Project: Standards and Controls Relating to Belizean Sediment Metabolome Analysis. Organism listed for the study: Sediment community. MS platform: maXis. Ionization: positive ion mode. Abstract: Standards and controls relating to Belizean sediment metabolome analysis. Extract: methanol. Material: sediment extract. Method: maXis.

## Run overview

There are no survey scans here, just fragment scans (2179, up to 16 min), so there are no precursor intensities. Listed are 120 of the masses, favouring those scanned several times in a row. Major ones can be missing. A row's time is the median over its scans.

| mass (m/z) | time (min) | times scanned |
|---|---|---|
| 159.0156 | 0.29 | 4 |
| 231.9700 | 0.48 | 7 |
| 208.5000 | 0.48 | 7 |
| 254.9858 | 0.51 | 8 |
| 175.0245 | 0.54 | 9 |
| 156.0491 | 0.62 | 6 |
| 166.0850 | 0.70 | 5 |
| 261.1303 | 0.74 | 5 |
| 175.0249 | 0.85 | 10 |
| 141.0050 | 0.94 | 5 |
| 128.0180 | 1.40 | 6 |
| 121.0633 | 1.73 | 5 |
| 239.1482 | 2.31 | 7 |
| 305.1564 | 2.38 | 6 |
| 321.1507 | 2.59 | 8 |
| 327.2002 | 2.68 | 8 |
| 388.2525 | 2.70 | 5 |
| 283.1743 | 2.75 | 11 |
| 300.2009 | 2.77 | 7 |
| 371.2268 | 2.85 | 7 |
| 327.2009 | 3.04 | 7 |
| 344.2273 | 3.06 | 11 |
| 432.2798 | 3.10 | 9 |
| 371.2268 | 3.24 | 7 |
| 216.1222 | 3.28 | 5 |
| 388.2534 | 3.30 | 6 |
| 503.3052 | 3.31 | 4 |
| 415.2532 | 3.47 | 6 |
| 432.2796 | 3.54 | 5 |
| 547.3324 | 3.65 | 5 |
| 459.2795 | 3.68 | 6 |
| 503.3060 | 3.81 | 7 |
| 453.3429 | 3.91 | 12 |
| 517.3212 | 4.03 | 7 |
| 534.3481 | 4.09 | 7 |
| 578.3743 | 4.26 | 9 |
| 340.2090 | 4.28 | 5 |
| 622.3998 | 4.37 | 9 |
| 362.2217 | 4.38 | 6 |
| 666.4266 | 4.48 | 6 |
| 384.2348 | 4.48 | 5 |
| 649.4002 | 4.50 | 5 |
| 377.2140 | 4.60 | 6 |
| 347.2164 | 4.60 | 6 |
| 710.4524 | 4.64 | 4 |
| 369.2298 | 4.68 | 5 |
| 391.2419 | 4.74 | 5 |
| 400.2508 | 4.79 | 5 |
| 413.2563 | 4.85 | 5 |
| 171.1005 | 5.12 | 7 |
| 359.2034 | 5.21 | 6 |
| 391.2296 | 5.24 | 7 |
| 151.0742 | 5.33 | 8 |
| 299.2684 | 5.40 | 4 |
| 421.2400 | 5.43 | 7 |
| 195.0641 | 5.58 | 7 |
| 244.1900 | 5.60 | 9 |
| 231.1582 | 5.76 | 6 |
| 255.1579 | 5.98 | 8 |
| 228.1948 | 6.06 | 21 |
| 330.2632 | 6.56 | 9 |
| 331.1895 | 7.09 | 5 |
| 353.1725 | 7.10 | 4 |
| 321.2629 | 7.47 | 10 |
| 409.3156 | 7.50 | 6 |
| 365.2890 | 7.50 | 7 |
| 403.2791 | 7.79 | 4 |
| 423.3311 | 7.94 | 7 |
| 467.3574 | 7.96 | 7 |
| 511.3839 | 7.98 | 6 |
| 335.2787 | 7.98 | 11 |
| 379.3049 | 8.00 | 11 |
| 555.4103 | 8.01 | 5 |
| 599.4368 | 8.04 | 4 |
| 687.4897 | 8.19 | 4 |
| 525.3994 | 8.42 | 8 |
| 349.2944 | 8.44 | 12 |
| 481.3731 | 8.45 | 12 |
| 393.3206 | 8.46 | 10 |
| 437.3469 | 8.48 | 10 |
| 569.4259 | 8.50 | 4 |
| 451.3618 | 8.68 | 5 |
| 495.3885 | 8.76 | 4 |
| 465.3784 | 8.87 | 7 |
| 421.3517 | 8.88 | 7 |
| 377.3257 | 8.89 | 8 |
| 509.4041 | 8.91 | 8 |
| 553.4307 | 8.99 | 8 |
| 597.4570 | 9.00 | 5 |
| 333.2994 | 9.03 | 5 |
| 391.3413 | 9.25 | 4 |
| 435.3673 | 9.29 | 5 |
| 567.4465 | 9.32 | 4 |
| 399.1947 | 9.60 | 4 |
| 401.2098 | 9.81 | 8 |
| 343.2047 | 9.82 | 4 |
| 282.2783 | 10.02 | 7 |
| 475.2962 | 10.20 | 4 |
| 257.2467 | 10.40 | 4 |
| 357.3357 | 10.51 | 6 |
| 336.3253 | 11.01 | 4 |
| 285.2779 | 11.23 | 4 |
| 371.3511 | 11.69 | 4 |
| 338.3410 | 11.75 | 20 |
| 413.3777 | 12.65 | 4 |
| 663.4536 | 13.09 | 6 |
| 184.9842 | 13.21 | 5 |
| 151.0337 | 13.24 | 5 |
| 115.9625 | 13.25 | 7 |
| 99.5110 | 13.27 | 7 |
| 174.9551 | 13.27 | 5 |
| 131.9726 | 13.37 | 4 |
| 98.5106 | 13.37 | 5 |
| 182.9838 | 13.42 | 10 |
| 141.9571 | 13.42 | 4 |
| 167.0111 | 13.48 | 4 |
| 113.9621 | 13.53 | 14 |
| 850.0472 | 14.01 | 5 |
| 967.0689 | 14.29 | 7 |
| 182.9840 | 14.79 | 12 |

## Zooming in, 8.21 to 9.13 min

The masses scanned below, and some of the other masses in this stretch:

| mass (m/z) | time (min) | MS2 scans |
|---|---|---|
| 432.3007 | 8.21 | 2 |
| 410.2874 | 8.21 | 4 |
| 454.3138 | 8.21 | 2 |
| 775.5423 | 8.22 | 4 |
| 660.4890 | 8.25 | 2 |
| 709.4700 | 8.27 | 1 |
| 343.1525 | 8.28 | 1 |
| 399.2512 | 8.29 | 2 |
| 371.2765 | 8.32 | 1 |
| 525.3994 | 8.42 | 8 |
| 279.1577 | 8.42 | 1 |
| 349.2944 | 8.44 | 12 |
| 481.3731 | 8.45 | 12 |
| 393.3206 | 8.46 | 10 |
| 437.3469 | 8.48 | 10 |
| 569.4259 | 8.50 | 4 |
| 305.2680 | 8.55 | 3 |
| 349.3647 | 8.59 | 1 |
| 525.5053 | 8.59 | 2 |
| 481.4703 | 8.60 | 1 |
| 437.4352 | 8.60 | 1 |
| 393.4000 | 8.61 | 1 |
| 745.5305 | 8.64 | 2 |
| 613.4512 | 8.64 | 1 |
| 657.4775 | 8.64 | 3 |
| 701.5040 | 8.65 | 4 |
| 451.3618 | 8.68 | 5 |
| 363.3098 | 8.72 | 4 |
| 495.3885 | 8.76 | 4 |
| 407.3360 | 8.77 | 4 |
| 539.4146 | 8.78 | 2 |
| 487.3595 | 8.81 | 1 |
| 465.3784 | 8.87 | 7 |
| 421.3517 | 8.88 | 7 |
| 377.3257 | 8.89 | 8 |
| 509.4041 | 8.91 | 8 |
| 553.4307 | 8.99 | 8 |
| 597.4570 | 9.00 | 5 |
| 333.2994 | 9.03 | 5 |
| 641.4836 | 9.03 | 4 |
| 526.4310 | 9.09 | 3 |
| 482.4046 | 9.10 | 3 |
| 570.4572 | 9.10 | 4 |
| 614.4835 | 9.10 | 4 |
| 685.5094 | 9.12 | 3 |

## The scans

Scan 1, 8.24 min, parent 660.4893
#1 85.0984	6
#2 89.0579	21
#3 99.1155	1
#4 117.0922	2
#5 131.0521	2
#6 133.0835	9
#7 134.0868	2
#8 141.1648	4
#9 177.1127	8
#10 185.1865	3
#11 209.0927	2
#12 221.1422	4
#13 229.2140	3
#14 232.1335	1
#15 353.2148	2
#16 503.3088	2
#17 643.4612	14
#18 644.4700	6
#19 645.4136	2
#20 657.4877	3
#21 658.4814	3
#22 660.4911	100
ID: Precursor loses NH3 to 643.4612. Small ions: 99.1155 C7H15+.

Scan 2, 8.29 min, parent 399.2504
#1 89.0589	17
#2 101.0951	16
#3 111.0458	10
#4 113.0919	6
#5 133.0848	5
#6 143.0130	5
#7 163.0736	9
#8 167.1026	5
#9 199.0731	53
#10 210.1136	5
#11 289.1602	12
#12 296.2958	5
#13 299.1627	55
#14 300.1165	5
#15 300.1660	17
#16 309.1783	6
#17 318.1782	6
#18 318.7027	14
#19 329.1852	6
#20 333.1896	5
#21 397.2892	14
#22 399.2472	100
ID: Composition C18H40O7P+; not identified further.

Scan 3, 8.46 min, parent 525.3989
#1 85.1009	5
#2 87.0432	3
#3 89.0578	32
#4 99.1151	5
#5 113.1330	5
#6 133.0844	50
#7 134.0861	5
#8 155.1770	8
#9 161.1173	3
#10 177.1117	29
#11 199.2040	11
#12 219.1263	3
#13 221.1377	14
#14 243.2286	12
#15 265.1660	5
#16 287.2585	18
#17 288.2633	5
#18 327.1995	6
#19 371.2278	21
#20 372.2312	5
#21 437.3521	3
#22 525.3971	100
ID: Composition C27H57O9+; not identified further. Another ion of the same compound would help confirm this. Confidence 0.92.
Peak formulas, by exact mass: 85.1009 = C6H13+; 87.0432 = C4H7O2+; 133.0844 = C6H13O3+; 177.1117 = C8H17O4+; 199.2040 = C13H27O+; 221.1377 = C10H21O5+; 327.1995 = C14H31O8+; 525.3971 = C27H57O9+ (precursor)

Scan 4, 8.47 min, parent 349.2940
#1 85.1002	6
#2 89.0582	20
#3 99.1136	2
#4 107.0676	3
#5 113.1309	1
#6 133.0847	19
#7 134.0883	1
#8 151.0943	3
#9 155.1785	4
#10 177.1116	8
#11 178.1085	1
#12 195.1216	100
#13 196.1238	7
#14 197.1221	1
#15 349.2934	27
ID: Likely formula C19H40O5 ([M+H]+, ion C19H41O5+). Confidence 0.98.
Peak formulas, by exact mass: 85.1002 = C6H13+; 195.1216 = C8H19O5+; 349.2934 = C19H41O5+ (precursor)
Ranked candidates for C19H40O5 [M+H]+: 2-[2-[2-(2-undecoxyethoxy)ethoxy]ethoxy]ethanol, CCCCCCCCCCCOCCOCCOCCOCCO: 0.07; 2-[2-[2-(2-undecan-2-yloxyethoxy)ethoxy]ethoxy]ethanol, CCCCCCCCCC(C)OCCOCCOCCOCCO: 0.06; none of these: 0.87

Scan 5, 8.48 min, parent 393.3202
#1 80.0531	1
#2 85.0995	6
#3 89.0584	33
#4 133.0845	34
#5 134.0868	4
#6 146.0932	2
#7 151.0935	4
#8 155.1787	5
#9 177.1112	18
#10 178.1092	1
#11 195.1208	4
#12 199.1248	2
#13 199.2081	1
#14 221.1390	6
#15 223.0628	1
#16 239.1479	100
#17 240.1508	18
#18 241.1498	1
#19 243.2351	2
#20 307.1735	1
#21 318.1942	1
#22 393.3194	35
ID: Likely formula C21H44O6 ([M+H]+, ion C21H45O6+). Confidence 0.98.
Peak formulas, by exact mass: 155.1787 = C11H23+; 239.1479 = C10H23O6+; 393.3194 = C21H45O6+ (precursor)
Ranked candidates for C21H44O6 [M+H]+: 2-[2-[2-[2-(2-undecoxyethoxy)ethoxy]ethoxy]ethoxy]ethanol, CCCCCCCCCCCOCCOCCOCCOCCOCCO: 0.18; CCCCCCCCCC(C)OCCOCCOCCOCCOCCO: 0.12; none of these: 0.70

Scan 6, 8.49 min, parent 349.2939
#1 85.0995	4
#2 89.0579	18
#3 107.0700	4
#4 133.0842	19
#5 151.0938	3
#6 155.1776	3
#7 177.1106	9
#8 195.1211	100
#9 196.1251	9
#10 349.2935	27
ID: Likely formula C19H40O5 ([M+H]+, ion C19H41O5+). Confidence 0.98.
Peak formulas, by exact mass: 195.1211 = C8H19O5+; 349.2935 = C19H41O5+ (precursor)
Ranked candidates for C19H40O5 [M+H]+: 2-[2-[2-(2-undecoxyethoxy)ethoxy]ethoxy]ethanol, CCCCCCCCCCCOCCOCCOCCOCCO: 0.07; 2-[2-[2-(2-undecan-2-yloxyethoxy)ethoxy]ethoxy]ethanol, CCCCCCCCCC(C)OCCOCCOCCOCCO: 0.06; none of these: 0.87

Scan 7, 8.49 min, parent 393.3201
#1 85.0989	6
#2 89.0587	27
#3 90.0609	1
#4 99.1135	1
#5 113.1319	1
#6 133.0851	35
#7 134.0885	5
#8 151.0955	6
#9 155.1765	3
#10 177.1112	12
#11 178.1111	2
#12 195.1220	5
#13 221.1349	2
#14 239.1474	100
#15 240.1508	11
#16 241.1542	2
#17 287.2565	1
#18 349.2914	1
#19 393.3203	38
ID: Likely formula C21H44O6 ([M+H]+, ion C21H45O6+). Confidence 0.99.
Peak formulas, by exact mass: 151.0955 = C6H15O4+; 195.1220 = C8H19O5+; 239.1474 = C10H23O6+; 393.3203 = C21H45O6+ (precursor)
Ranked candidates for C21H44O6 [M+H]+: 2-[2-[2-[2-(2-undecoxyethoxy)ethoxy]ethoxy]ethoxy]ethanol, CCCCCCCCCCCOCCOCCOCCOCCOCCO: 0.18; CCCCCCCCCC(C)OCCOCCOCCOCCOCCO: 0.12; none of these: 0.70

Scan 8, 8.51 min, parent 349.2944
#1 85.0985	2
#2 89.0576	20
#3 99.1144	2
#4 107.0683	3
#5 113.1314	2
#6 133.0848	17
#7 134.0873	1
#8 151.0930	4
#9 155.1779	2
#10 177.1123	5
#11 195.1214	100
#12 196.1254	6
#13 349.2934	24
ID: Likely formula C19H40O5 ([M+H]+, ion C19H41O5+). Confidence 0.98. Likely class: Organooxygen compounds.
Peak formulas, by exact mass: 195.1214 = C8H19O5+; 349.2934 = C19H41O5+ (precursor)
Ranked candidates for C19H40O5 [M+H]+: 2-[2-[2-(2-undecoxyethoxy)ethoxy]ethoxy]ethanol, CCCCCCCCCCCOCCOCCOCCOCCO: 0.07; 2-[2-[2-(2-undecan-2-yloxyethoxy)ethoxy]ethoxy]ethanol, CCCCCCCCCC(C)OCCOCCOCCOCCO: 0.06; none of these: 0.87

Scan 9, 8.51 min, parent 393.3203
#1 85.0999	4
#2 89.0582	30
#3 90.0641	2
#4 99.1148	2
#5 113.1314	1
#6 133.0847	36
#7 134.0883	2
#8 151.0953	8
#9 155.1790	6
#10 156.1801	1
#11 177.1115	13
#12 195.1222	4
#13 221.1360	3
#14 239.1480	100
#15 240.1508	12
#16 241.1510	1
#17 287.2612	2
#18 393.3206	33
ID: Likely formula C21H44O6 ([M+H]+, ion C21H45O6+). Confidence 0.99.
Peak formulas, by exact mass: 85.0999 = C6H13+; 151.0953 = C6H15O4+; 155.1790 = C11H23+; 195.1222 = C8H19O5+; 239.1480 = C10H23O6+; 393.3206 = C21H45O6+ (precursor)
Ranked candidates for C21H44O6 [M+H]+: 2-[2-[2-[2-(2-undecoxyethoxy)ethoxy]ethoxy]ethoxy]ethanol, CCCCCCCCCCCOCCOCCOCCOCCOCCO: 0.18; CCCCCCCCCC(C)OCCOCCOCCOCCOCCO: 0.12; none of these: 0.70

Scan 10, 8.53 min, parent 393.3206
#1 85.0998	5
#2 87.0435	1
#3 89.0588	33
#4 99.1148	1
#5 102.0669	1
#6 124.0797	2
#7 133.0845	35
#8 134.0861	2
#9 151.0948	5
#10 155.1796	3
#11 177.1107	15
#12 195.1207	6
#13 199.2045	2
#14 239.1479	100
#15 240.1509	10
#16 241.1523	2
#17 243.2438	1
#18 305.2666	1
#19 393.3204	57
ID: Likely formula C21H44O6 ([M+H]+, ion C21H45O6+). Confidence 0.99. Likely class: Organooxygen compounds.
Peak formulas, by exact mass: 85.0998 = C6H13+; 151.0948 = C6H15O4+; 195.1207 = C8H19O5+; 239.1479 = C10H23O6+; 393.3204 = C21H45O6+ (precursor)
Ranked candidates for C21H44O6 [M+H]+: 2-[2-[2-[2-(2-undecoxyethoxy)ethoxy]ethoxy]ethoxy]ethanol, CCCCCCCCCCCOCCOCCOCCOCCOCCO: 0.18; CCCCCCCCCC(C)OCCOCCOCCOCCOCCO: 0.12; none of these: 0.70

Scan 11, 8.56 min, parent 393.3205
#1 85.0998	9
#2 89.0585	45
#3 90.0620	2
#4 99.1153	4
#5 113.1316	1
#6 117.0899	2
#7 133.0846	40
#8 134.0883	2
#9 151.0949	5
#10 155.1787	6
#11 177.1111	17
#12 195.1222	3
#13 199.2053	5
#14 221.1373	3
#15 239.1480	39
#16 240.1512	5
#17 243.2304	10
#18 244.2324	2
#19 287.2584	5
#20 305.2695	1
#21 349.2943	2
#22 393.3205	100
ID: Likely formula C21H44O6 ([M+H]+, ion C21H45O6+). Confidence 0.94.
Peak formulas, by exact mass: 85.0998 = C6H13+; 99.1153 = C7H15+; 117.0899 = C6H13O2+; 151.0949 = C6H15O4+; 155.1787 = C11H23+; 195.1222 = C8H19O5+; 239.1480 = C10H23O6+; 243.2304 = C15H31O2+; 393.3205 = C21H45O6+ (precursor)
Ranked candidates for C21H44O6 [M+H]+: 2-[2-[2-[2-(2-undecoxyethoxy)ethoxy]ethoxy]ethoxy]ethanol, CCCCCCCCCCCOCCOCCOCCOCCOCCO: 0.18; CCCCCCCCCC(C)OCCOCCOCCOCCOCCO: 0.12; none of these: 0.70

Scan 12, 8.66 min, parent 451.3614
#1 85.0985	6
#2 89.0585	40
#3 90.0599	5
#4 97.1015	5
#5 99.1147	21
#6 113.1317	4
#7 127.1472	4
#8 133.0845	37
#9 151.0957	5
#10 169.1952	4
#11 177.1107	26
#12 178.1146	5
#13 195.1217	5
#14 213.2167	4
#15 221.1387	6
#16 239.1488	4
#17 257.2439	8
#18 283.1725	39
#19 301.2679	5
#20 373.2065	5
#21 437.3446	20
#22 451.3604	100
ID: Likely formula C24H50O7 ([M+H]+, ion C24H51O7+). Confidence 0.95.
Peak formulas, by exact mass: 113.1317 = C8H17+; 127.1472 = C9H19+; 151.0957 = C6H15O4+; 195.1217 = C8H19O5+; 283.1725 = C12H27O7+; 437.3446 = C23H49O7+; 451.3604 = C24H51O7+ (precursor)
Ranked candidates for C24H50O7 [M+H]+: Hexaethylene glycol monododecyl ether, CCCCCCCCCCCCOCCOCCOCCOCCOCCOCCO: 0.46; none of these: 0.54

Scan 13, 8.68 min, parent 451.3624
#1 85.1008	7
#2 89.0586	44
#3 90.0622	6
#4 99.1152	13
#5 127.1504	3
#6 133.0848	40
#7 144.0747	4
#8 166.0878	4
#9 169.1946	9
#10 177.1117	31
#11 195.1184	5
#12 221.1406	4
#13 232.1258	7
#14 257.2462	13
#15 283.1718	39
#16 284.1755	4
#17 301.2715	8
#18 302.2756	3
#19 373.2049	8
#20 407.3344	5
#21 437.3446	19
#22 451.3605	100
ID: Likely formula C24H50O7 ([M+H]+, ion C24H51O7+). Confidence 0.95. Likely class: Organooxygen compounds.
Peak formulas, by exact mass: 85.1008 = C6H13+; 99.1152 = C7H15+; 169.1946 = C12H25+; 257.2462 = C16H33O2+; 301.2715 = C18H37O3+; 407.3344 = C22H47O6+; 437.3446 = C23H49O7+; 451.3605 = C24H51O7+ (precursor)
Ranked candidates for C24H50O7 [M+H]+: Hexaethylene glycol monododecyl ether, CCCCCCCCCCCCOCCOCCOCCOCCOCCOCCO: 0.46; none of these: 0.54

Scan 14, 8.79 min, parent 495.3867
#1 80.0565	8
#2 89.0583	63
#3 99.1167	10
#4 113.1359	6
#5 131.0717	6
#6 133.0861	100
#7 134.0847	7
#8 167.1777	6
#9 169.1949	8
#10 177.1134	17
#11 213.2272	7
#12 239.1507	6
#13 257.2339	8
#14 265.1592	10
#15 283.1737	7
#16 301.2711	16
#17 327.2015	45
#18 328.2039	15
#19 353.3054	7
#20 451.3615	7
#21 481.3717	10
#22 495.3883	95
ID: Tentative composition C26H55O8+.

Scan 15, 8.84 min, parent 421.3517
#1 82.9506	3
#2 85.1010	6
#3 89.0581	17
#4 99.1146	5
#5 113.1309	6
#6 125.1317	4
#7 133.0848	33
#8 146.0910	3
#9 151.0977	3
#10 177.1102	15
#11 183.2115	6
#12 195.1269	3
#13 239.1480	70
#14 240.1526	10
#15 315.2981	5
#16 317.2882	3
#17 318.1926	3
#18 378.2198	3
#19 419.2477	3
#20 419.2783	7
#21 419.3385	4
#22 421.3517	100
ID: Tentative composition C23H49O6+. This spectrum alone may not be enough to confirm it. Confidence 0.66.
Peak formulas, by exact mass: 85.1010 = C6H13+; 113.1309 = C8H17+; 125.1317 = C9H17+; 239.1480 = C10H23O6+; 421.3517 = C23H49O6+ (precursor)
Ranked candidates for C23H48O6 [M+H]+: 2-[2-[2-[2-(2-tridecoxyethoxy)ethoxy]ethoxy]ethoxy]ethanol, CCCCCCCCCCCCCOCCOCCOCCOCCOCCO: 0.19; CC(C)CCCCCCCCCCOCCOCCOCCOCCOCCO: 0.03; none of these: 0.78

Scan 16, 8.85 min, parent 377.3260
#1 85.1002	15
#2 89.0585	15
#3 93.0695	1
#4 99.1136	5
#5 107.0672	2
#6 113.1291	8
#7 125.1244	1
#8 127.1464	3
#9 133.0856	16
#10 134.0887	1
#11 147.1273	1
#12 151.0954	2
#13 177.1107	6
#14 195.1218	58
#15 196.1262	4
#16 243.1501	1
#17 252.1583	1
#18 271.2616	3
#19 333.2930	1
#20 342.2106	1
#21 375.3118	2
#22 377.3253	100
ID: Likely formula C21H44O5 ([M+H]+, ion C21H45O5+). Confidence 0.97.
Peak formulas, by exact mass: 85.1002 = C6H13+; 127.1464 = C9H19+; 195.1218 = C8H19O5+; 271.2616 = C17H35O2+; 377.3253 = C21H45O5+ (precursor)
Ranked candidates for C21H44O5 [M+H]+: 2-[2-[2-(2-tridecoxyethoxy)ethoxy]ethoxy]ethanol, CCCCCCCCCCCCCOCCOCCOCCOCCO: 0.43; 2-[2-[2-[2-(11-methyldodecoxy)ethoxy]ethoxy]ethoxy]ethanol, CC(C)CCCCCCCCCCOCCOCCOCCOCCO: 0.05; none of these: 0.52

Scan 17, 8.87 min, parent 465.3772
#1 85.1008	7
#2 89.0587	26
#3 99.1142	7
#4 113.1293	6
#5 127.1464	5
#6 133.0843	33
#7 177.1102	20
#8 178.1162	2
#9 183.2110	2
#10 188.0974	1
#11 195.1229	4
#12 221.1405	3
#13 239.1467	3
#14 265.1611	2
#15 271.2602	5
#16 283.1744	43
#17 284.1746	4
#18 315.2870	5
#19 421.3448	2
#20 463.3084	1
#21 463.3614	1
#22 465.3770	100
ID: Likely formula C25H52O7 ([M+H]+, ion C25H53O7+). Confidence 0.99.
Peak formulas, by exact mass: 85.1008 = C6H13+; 127.1464 = C9H19+; 239.1467 = C10H23O6+; 271.2602 = C17H35O2+; 283.1744 = C12H27O7+; 315.2870 = C19H39O3+; 465.3770 = C25H53O7+ (precursor)
Ranked candidates for C25H52O7 [M+H]+: CCCCCCCCCCCCCOCCOCCOCCOCCOCCOCCO: 0.34; CC(C)CCCCCCCCCCOCCOCCOCCOCCOCCOCCO: 0.13; none of these: 0.53

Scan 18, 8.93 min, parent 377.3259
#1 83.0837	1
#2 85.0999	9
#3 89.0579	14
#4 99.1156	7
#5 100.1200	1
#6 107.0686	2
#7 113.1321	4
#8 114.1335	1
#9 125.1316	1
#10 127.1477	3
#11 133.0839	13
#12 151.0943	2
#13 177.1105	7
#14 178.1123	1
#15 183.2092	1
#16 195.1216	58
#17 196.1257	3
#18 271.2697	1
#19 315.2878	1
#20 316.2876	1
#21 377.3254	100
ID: Likely formula C21H44O5 ([M+H]+, ion C21H45O5+). Confidence 0.98.
Peak formulas, by exact mass: 85.0999 = C6H13+; 99.1156 = C7H15+; 107.0686 = C4H11O3+; 113.1321 = C8H17+; 127.1477 = C9H19+; 195.1216 = C8H19O5+; 377.3254 = C21H45O5+ (precursor)
Ranked candidates for C21H44O5 [M+H]+: 2-[2-[2-(2-tridecoxyethoxy)ethoxy]ethoxy]ethanol, CCCCCCCCCCCCCOCCOCCOCCOCCO: 0.43; 2-[2-[2-[2-(11-methyldodecoxy)ethoxy]ethoxy]ethoxy]ethanol, CC(C)CCCCCCCCCCOCCOCCOCCOCCO: 0.05; none of these: 0.52

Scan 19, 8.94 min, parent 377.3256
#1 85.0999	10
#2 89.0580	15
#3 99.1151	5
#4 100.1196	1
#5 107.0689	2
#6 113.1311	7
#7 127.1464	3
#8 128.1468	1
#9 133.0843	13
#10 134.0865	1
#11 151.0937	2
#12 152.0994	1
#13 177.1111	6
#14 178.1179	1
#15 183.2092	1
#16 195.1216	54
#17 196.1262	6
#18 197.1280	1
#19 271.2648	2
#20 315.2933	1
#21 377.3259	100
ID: Candidate ion formulas, none certain: C21H45O5+, score 0.80. Top candidate: [M+H]+ of C21H44O5. If C21H45O5+: assigned product ions: 195.1216 C8H19O5+, 127.1464 C9H19+, 113.1311 C8H17+, 85.0999 C6H13+.

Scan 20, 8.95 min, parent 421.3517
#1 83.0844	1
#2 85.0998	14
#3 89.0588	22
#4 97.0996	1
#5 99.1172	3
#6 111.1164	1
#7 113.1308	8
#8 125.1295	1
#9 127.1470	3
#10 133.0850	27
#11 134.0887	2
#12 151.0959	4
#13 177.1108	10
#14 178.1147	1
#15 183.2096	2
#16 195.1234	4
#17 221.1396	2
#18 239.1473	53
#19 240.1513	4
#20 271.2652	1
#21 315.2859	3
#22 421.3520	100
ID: Level 3: related to the [M+H]+ ion of Laureth-5, CCCCCCCCCCCCOCCOCCOCCOCCOCCO, with +CH2 (+14.0157 Da). Ion C23H49O6+, neutral C23H48O6. Suggests one more CH2 (methylated form or homolog). The formula is firmer than the structure.
Peak formulas, by exact mass: 85.0998 = C6H13+; 97.0996 = C7H13+; 111.1164 = C8H15+; 113.1308 = C8H17+; 127.1470 = C9H19+; 151.0959 = C6H15O4+; 183.2096 = C13H27+; 239.1473 = C10H23O6+; 421.3520 = C23H49O6+ (precursor)

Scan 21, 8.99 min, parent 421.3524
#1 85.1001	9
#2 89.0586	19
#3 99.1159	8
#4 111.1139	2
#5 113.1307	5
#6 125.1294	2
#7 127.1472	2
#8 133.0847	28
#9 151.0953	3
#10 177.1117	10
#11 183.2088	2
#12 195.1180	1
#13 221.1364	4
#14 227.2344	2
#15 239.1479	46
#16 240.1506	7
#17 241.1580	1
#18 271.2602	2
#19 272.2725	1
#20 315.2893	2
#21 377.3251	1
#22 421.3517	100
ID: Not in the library, but it fragments like Laureth-5 (CCCCCCCCCCCCOCCOCCOCCOCCOCCO) offset by +14.0157 = +CH2. Ion C23H49O6+, neutral C23H48O6. Probably one more CH2 (methylated form or homolog); the site is not known. The formula is firmer than the structure.
Peak formulas, by exact mass: 85.1001 = C6H13+; 99.1159 = C7H15+; 113.1307 = C8H17+; 127.1472 = C9H19+; 151.0953 = C6H15O4+; 183.2088 = C13H27+; 239.1479 = C10H23O6+; 421.3517 = C23H49O6+ (precursor)

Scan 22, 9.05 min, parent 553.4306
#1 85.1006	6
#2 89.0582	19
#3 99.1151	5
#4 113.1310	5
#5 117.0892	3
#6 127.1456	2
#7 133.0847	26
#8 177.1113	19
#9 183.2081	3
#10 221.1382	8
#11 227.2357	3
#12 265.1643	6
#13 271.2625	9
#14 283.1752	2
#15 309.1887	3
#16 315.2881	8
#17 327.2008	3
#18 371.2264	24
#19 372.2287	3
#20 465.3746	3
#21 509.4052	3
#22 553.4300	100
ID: Likely formula C29H60O9 ([M+H]+, ion C29H61O9+). Confidence 0.98.
Peak formulas, by exact mass: 85.1006 = C6H13+; 89.0582 = C4H9O2+; 113.1310 = C8H17+; 133.0847 = C6H13O3+; 177.1113 = C8H17O4+; 227.2357 = C15H31O+; 309.1887 = C14H29O7+; 315.2881 = C19H39O3+; 371.2264 = C16H35O9+; 465.3746 = C25H53O7+; 553.4300 = C29H61O9+ (precursor)
Ranked candidates for C29H60O9 [M+H]+: CCCCCCCCCCCCCOCCOCCOCCOCCOCCOCCOCCOCCO: 0.36; CC(C)CCCCCCCCCCOCCOCCOCCOCCOCCOCCOCCOCCO: 0.05; none of these: 0.59

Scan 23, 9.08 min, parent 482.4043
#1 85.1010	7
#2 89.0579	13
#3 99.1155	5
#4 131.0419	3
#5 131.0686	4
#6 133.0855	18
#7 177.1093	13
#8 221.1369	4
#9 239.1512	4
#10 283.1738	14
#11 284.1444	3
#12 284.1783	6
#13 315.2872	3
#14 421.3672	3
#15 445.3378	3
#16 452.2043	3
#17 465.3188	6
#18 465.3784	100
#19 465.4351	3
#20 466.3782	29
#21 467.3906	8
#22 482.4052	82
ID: Small ions: 133.0855 C6H13O3+, 85.1010 C6H13+.

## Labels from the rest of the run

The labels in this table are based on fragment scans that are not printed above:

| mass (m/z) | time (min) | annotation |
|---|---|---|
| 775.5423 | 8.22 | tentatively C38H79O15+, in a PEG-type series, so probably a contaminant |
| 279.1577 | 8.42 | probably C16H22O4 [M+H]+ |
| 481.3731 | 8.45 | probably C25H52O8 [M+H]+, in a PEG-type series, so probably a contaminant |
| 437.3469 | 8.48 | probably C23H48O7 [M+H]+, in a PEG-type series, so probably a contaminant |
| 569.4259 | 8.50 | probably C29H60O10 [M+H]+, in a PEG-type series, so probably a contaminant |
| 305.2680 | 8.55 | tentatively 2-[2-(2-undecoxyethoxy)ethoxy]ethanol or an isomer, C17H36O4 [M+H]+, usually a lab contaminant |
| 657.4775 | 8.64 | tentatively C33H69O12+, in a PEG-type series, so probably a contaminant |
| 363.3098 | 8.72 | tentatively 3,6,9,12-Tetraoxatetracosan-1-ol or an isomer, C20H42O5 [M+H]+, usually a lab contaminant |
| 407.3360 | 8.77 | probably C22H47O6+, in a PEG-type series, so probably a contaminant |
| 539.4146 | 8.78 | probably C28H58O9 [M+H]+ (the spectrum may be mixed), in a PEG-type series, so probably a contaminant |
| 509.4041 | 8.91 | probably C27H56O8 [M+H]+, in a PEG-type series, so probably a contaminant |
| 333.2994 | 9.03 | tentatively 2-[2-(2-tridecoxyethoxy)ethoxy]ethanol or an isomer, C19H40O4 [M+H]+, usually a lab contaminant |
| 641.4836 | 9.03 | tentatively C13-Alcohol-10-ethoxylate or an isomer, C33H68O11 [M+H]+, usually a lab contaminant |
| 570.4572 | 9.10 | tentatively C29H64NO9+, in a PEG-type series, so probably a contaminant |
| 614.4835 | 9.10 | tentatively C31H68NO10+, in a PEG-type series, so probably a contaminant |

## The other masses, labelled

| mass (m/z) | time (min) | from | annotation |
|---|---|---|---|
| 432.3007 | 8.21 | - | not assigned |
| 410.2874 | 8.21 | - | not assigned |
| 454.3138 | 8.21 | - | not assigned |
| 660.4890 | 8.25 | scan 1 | not assigned |
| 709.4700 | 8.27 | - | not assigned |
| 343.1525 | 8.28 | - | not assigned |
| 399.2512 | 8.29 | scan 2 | probably C18H40O7P+ |
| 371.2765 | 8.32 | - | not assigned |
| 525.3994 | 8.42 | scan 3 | probably C27H57O9+, in a PEG-type series, so probably a contaminant |
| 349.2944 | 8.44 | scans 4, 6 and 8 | probably C19H40O5 [M+H]+, in a PEG-type series, so probably a contaminant |
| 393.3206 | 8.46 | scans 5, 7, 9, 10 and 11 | probably C21H44O6 [M+H]+, in a PEG-type series, so probably a contaminant |
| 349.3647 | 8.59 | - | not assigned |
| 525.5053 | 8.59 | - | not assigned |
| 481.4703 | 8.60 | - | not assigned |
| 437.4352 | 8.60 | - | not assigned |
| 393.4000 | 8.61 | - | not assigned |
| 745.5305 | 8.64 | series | likely an ethoxylated polymer, in a series 44.026 Da apart in neutral mass |
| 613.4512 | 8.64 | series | likely an ethoxylated polymer, in a series 44.026 Da apart in neutral mass |
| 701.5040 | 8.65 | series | likely an ethoxylated polymer, in a series 44.026 Da apart in neutral mass |
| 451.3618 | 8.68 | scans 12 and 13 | probably C24H50O7 [M+H]+, in a PEG-type series, so probably a contaminant |
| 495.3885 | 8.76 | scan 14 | tentatively C26H55O8+, in a PEG-type series, so probably a contaminant |
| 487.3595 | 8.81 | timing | probably [M+Na]+ of the molecule that gives 465.3784 (C25H52O7), in a PEG-type series, so probably a contaminant |
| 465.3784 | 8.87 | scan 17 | probably C25H52O7 [M+H]+, in a PEG-type series, so probably a contaminant |
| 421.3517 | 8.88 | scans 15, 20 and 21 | probably C23H48O6 [M+H]+, in a PEG-type series, so probably a contaminant |
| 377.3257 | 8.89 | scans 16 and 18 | probably C21H44O5 [M+H]+, in a PEG-type series, so probably a contaminant |
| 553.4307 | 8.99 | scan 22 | probably C29H60O9 [M+H]+, in a PEG-type series, so probably a contaminant |
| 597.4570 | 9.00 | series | likely an ethoxylated polymer, in a series 44.026 Da apart in neutral mass |
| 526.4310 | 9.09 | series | likely an ethoxylated polymer, in a series 44.026 Da apart in neutral mass |
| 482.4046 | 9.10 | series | likely an ethoxylated polymer, in a series 44.026 Da apart in neutral mass |
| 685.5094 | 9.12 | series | likely an ethoxylated polymer, in a series 44.026 Da apart in neutral mass |

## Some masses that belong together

- At 8.87 min, 2 masses probably come from one molecule, C25H52O7, in a PEG-type series, so probably a contaminant: 465.3784 [M+H]+ and 487.3595 [M+Na]+.